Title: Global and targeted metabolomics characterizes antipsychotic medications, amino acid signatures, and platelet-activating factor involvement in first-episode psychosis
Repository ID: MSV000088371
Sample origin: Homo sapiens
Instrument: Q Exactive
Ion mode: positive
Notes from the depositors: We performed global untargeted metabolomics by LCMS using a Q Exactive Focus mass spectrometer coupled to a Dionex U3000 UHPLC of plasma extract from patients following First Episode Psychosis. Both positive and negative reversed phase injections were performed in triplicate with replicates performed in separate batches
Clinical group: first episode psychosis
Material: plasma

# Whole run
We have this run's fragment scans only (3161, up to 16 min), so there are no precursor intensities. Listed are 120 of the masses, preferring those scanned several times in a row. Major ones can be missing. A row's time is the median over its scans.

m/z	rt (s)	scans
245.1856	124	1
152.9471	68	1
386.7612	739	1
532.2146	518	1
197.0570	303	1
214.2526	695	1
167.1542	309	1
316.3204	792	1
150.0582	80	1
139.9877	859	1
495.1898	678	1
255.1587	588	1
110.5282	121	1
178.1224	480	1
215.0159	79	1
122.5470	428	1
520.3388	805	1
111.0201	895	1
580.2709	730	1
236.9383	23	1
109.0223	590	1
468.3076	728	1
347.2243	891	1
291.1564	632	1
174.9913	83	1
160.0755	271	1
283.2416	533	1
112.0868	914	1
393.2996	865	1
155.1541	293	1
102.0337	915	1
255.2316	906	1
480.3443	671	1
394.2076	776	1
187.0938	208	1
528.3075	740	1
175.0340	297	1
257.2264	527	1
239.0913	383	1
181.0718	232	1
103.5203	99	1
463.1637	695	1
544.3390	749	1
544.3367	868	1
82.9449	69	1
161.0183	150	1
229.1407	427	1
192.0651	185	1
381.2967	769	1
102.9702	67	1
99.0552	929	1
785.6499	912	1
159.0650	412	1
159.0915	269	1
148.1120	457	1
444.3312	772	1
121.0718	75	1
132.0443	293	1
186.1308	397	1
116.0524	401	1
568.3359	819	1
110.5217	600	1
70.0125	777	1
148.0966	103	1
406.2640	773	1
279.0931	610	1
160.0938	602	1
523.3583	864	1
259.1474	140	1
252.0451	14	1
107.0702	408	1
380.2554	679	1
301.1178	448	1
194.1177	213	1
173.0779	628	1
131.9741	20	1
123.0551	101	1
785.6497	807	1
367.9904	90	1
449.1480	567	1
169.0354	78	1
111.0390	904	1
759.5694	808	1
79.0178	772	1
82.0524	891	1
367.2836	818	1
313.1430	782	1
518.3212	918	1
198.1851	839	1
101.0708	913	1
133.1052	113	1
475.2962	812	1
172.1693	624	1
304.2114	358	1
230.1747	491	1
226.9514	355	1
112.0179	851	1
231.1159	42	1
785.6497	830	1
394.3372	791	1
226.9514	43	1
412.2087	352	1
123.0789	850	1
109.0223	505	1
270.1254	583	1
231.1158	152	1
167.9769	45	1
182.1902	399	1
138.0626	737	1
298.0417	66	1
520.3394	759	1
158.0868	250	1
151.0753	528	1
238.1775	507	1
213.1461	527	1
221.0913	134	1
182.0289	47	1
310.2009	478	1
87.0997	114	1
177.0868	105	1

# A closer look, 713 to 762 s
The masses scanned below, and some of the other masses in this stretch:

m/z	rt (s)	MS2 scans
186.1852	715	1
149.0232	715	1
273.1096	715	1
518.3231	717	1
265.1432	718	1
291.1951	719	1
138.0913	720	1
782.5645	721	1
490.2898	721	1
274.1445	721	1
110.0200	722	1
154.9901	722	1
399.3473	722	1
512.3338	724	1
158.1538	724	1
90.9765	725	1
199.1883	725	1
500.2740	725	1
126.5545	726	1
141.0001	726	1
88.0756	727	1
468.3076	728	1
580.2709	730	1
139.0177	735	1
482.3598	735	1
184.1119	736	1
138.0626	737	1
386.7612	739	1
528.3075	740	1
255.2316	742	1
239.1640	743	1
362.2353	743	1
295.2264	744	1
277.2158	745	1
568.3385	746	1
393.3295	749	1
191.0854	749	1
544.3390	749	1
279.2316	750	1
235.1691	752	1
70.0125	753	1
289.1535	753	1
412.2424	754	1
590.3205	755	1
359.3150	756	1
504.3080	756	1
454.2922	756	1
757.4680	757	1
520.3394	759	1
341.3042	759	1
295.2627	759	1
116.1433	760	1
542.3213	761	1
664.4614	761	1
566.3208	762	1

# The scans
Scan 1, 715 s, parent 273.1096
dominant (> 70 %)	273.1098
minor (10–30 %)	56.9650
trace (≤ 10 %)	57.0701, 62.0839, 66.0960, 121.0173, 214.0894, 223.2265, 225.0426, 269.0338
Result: Composition C14H18NaO4+; not identified further. Another ion of the same compound would help confirm this.

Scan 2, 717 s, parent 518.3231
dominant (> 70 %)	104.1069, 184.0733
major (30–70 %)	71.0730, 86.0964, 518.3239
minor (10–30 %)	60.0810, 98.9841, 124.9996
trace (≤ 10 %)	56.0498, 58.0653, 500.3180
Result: Tentative composition C24H50NNaO7P+. Likely class: Glycerophospholipids. Another ion of the same compound would help confirm this.
Peak formulas, by exact mass:
  56.0498 C3H6N+
  58.0653 C3H8N+
  60.0810 C3H10N+
  86.0964 C5H12N+
  104.1069 C5H14NO+
  518.3239 C24H50NNaO7P+ (precursor)

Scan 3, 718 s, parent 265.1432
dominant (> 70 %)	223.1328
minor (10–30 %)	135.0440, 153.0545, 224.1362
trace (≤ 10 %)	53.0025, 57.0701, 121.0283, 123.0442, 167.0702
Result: Likely formula C15H20O4 ([M+H]+, ion C15H21O4+).
Peak formulas, by exact mass:
  57.0701 C4H9+
  123.0442 C7H7O2+ (C8H14O2 lost)
  135.0440 C8H7O2+ (C7H14O2 lost)
  153.0545 C8H9O3+ (C7H12O lost)
  167.0702 C9H11O3+ (C6H10O lost)
  223.1328 C13H19O3+ (C2H2O lost)

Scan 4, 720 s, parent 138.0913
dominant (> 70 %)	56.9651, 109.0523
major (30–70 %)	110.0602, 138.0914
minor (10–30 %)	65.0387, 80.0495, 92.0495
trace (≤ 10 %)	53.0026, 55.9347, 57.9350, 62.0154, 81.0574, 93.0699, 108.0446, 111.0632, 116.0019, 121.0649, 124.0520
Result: Composition C8H12NO+; not identified further.
Peak formulas, by exact mass:
  53.0026 C3HO+ (C5H11N lost)
  65.0387 C5H5+ (C3H7NO lost)
  80.0495 C5H6N+ (C3H6O lost)
  92.0495 C6H6N+ (C2H6O lost)
  108.0446 C6H6NO+ (C2H6 lost)
  109.0523 C6H7NO+•
  110.0602 C6H8NO+ (C2H4 lost)
  121.0649 C8H9O+ (NH3 lost)
  138.0914 C8H12NO+ (precursor)

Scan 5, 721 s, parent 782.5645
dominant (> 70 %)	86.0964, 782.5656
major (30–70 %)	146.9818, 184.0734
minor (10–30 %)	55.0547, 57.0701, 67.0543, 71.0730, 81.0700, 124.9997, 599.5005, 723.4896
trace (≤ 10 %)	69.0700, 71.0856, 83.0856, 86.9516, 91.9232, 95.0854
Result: Likely formula C42H82NO8P ([M+Na]+, ion C42H82NNaO8P+). Likely class: Glycerophospholipids.
Peak formulas, by exact mass:
  55.0547 C4H7+
  57.0701 C4H9+
  67.0543 C5H7+
  69.0700 C5H9+
  71.0856 C5H11+
  81.0700 C6H9+
  83.0856 C6H11+
  86.0964 C5H12N+
  95.0854 C7H11+
  146.9818 C2H5NaO4P+
  782.5656 C42H82NNaO8P+ (precursor)

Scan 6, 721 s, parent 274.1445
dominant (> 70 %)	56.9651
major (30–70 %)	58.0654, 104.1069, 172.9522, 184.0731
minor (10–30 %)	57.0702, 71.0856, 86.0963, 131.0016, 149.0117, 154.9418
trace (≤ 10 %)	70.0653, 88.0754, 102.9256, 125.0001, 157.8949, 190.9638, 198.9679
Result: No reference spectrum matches. Formula: undetermined. Fragments with one fitting formula: 104.1069 C5H14NO+, 88.0754 C4H10NO+, 86.0963 C5H12N+, 71.0856 C5H11+, 70.0653 C4H8N+, 58.0654 C3H8N+, 57.0702 C4H9+.

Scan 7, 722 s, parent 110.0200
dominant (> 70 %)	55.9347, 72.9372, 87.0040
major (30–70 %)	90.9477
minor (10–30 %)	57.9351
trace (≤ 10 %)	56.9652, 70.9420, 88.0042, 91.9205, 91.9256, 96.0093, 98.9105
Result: Likely inorganic or metal-containing ion.

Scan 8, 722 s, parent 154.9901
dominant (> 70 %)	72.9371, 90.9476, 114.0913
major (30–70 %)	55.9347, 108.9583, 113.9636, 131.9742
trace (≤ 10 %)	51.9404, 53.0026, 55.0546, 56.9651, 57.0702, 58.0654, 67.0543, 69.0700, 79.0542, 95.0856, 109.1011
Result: Likely inorganic or metal-containing ion.

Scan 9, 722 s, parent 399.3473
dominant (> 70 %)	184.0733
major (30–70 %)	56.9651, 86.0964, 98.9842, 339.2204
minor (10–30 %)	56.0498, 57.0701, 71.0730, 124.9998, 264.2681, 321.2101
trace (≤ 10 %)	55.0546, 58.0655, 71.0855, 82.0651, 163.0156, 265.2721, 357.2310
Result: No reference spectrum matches. Formula: undetermined. Fragments with one fitting formula: 86.0964 C5H12N+, 82.0651 C5H8N+, 71.0855 C5H11+, 58.0655 C3H8N+, 57.0701 C4H9+, 56.0498 C3H6N+, 55.0546 C4H7+.

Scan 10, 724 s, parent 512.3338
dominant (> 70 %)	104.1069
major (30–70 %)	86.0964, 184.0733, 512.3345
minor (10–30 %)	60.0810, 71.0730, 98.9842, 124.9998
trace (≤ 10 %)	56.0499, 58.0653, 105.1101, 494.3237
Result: Tentatively the lipid LPC 16:0;O (C24H50NO8P, [M+H]+).
Peak formulas, by exact mass:
  56.0499 C3H6N+
  58.0653 C3H8N+
  60.0810 C3H10N+
  86.0964 C5H12N+
  98.9842 H4O4P+
  104.1069 C5H14NO+
  124.9998 C2H6O4P+
  184.0733 C5H15NO4P+
  512.3345 C24H51NO8P+ (precursor)

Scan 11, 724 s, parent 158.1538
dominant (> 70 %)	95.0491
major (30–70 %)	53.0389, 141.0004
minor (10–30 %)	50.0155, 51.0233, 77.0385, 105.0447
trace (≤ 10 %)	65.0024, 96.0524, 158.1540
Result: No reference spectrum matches. Formula: undetermined.

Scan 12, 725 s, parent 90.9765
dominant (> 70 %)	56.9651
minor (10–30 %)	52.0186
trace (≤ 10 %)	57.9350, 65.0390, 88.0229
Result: Likely salt cluster ion. This scan alone may not settle the call.

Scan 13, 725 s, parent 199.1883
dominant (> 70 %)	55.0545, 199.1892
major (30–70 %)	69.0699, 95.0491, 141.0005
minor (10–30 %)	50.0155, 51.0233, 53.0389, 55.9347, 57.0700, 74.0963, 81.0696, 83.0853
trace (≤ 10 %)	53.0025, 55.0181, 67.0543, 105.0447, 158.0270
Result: Likely formula C12H23NO ([M+H]+, ion C12H24NO+). The selected precursor is its M+1 isotope peak.

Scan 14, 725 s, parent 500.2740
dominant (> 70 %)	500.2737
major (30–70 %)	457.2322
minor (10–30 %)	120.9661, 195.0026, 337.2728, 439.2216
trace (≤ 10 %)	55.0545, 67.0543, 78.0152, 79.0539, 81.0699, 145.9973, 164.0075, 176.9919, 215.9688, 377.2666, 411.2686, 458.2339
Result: Tentatively the lipid LPE 18:2 (C23H44NO7P, [M+Na]+).
Peak formulas, by exact mass:
  55.0545 C4H7+
  67.0543 C5H7+
  79.0539 C6H7+
  81.0699 C6H9+
  145.9973 C2H6NNaO3P+
  164.0075 C2H8NNaO4P+
  176.9919 C3H7NaO5P+
  195.0026 C3H9NaO6P+
  377.2666 C21H38NaO4+ (C2H6NO3P lost)
  439.2216 C21H37NaO6P+ (C2H7NO lost)
  457.2322 C21H39NaO7P+ (C2H5N lost)
  500.2737 C23H44NNaO7P+ (precursor)

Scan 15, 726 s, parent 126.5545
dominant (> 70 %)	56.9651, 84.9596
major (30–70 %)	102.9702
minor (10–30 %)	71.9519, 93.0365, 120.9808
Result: Likely inorganic or metal-containing ion.

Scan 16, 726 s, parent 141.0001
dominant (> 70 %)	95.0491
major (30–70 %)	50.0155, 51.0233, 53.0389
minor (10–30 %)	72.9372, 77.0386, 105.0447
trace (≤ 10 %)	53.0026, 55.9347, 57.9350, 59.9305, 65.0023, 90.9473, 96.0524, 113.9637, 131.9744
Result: Composition C6H5O2S+; not identified further. Much of the strong signal is not assigned to this ion.

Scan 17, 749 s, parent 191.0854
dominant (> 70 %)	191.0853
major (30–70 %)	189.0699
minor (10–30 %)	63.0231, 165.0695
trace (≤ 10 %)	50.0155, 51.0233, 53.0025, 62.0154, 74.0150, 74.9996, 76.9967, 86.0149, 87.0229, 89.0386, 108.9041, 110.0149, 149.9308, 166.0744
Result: Tentative composition C15H11+.

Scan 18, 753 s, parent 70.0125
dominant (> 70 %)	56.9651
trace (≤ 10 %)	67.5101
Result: Likely inorganic or metal-containing ion. This scan alone may not settle the call.

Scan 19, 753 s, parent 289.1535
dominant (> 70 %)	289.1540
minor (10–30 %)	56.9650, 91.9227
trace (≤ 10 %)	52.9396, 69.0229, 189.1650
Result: Composition C12H27NaO4P+; not identified further. Another ion of the same compound would help confirm this.

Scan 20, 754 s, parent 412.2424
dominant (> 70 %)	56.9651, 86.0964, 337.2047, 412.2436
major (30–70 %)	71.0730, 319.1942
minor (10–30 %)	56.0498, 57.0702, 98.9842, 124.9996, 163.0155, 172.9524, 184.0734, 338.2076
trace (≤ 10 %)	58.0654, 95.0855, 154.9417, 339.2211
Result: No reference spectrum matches. Formula: undetermined. Fragments with one fitting formula: 95.0855 C7H11+, 86.0964 C5H12N+, 58.0654 C3H8N+, 57.0702 C4H9+, 56.0498 C3H6N+.

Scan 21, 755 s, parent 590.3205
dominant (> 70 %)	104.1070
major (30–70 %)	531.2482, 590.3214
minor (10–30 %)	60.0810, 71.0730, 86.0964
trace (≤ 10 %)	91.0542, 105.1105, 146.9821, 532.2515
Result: Tentatively the lipid LPC 22:6 (C30H50NO7P, [M+Na]+).
Peak formulas, by exact mass:
  60.0810 C3H10N+
  86.0964 C5H12N+
  104.1070 C5H14NO+
  146.9821 C2H5NaO4P+
  531.2482 C27H41NaO7P+ (C3H9N lost)
  590.3214 C30H50NNaO7P+ (precursor)

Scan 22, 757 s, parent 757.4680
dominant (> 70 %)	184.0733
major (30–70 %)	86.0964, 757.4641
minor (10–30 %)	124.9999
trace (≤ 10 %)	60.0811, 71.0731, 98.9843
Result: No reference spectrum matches. Formula: undetermined. Fragments with one fitting formula: 86.0964 C5H12N+, 60.0811 C3H10N+.

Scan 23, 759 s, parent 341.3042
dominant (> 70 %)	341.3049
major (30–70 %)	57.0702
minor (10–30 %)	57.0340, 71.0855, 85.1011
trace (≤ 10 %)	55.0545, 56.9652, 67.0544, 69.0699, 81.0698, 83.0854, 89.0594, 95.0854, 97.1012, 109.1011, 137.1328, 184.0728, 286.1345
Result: Likely the lipid MG 18:0 (C21H42O4, [M+H-H2O]+).
Peak formulas, by exact mass:
  55.0545 C4H7+
  57.0340 C3H5O+
  57.0702 C4H9+
  67.0544 C5H7+
  69.0699 C5H9+
  71.0855 C5H11+
  81.0698 C6H9+
  83.0854 C6H11+
  85.1011 C6H13+
  95.0854 C7H11+
  97.1012 C7H13+
  109.1011 C8H13+
  341.3049 C21H41O3+ (precursor)

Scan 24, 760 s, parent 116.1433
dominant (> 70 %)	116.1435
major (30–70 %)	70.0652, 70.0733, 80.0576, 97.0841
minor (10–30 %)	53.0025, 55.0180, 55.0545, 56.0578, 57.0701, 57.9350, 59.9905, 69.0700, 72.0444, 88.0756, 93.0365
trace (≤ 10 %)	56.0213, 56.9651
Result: Tentative composition C7H18N+. This scan alone may not settle the call.

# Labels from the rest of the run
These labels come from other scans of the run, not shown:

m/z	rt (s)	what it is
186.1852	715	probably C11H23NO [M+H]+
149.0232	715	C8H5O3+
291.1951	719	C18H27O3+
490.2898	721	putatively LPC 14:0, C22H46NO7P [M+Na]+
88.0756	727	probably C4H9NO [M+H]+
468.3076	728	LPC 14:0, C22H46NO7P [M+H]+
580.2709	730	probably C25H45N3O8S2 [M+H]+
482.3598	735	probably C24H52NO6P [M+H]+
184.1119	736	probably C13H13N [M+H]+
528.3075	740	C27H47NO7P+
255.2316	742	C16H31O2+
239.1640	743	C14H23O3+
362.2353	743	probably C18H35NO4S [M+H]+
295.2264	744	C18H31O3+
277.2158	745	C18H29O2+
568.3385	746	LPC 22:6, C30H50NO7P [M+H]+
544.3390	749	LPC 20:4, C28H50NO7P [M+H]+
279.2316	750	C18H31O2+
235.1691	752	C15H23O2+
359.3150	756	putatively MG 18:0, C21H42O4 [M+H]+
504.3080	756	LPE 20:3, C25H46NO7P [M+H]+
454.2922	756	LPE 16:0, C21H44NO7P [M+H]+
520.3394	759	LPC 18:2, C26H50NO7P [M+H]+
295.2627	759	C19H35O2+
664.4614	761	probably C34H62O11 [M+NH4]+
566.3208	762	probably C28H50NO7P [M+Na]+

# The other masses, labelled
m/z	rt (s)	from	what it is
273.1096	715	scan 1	probably C14H18NaO4+
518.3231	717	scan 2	tentatively C24H50NNaO7P+
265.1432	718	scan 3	probably C15H20O4 [M+H]+
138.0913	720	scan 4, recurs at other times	C8H12NO+ (perhaps background, or a peak's tail)
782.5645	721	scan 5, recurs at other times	probably C42H82NO8P [M+Na]+ (perhaps background, or a peak's tail)
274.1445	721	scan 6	not assigned
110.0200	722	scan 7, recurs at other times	probably an inorganic or metal-containing ion (perhaps background, or a peak's tail)
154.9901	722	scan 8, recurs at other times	probably an inorganic or metal-containing ion (perhaps background, or a peak's tail)
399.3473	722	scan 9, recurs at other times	not assigned (perhaps background, or a peak's tail)
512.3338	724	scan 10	tentatively LPC 16:0;O, C24H50NO8P [M+H]+
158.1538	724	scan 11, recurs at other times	not assigned (perhaps background, or a peak's tail)
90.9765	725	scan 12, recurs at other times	probably a salt cluster ion (perhaps background, or a peak's tail)
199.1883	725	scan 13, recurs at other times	perhaps an isotope peak of C12H24NO+ (perhaps background, or a peak's tail)
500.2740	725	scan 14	tentatively LPE 18:2, C23H44NO7P [M+Na]+
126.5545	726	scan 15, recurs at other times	probably an inorganic or metal-containing ion (perhaps background, or a peak's tail)
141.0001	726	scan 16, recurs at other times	probably C6H5O2S+ (the spectrum may be mixed) (perhaps background, or a peak's tail)
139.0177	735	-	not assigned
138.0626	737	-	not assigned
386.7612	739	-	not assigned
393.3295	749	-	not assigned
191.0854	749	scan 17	tentatively C15H11+
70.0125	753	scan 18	probably an inorganic or metal-containing ion
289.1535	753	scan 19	probably C12H27NaO4P+
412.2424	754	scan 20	not assigned
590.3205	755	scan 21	tentatively LPC 22:6, C30H50NO7P [M+Na]+
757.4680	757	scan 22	not assigned
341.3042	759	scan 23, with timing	probably [M+H-H2O]+ of the molecule that gives 359.3150 (putatively MG 18:0)
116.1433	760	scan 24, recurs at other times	tentatively C7H18N+ (perhaps background, or a peak's tail)
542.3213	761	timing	probably [M+Na]+ of the molecule that gives 520.3394 (LPC 18:2)

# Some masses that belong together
- At 756 s, 2 masses probably come from one molecule, putatively MG 18:0 (C21H42O4): 359.3150 [M+H]+ and 341.3042 [M+H-H2O]+.
- At 759 s, 2 masses probably come from one molecule, LPC 18:2 (C26H50NO7P): 520.3394 [M+H]+ and 542.3213 [M+Na]+.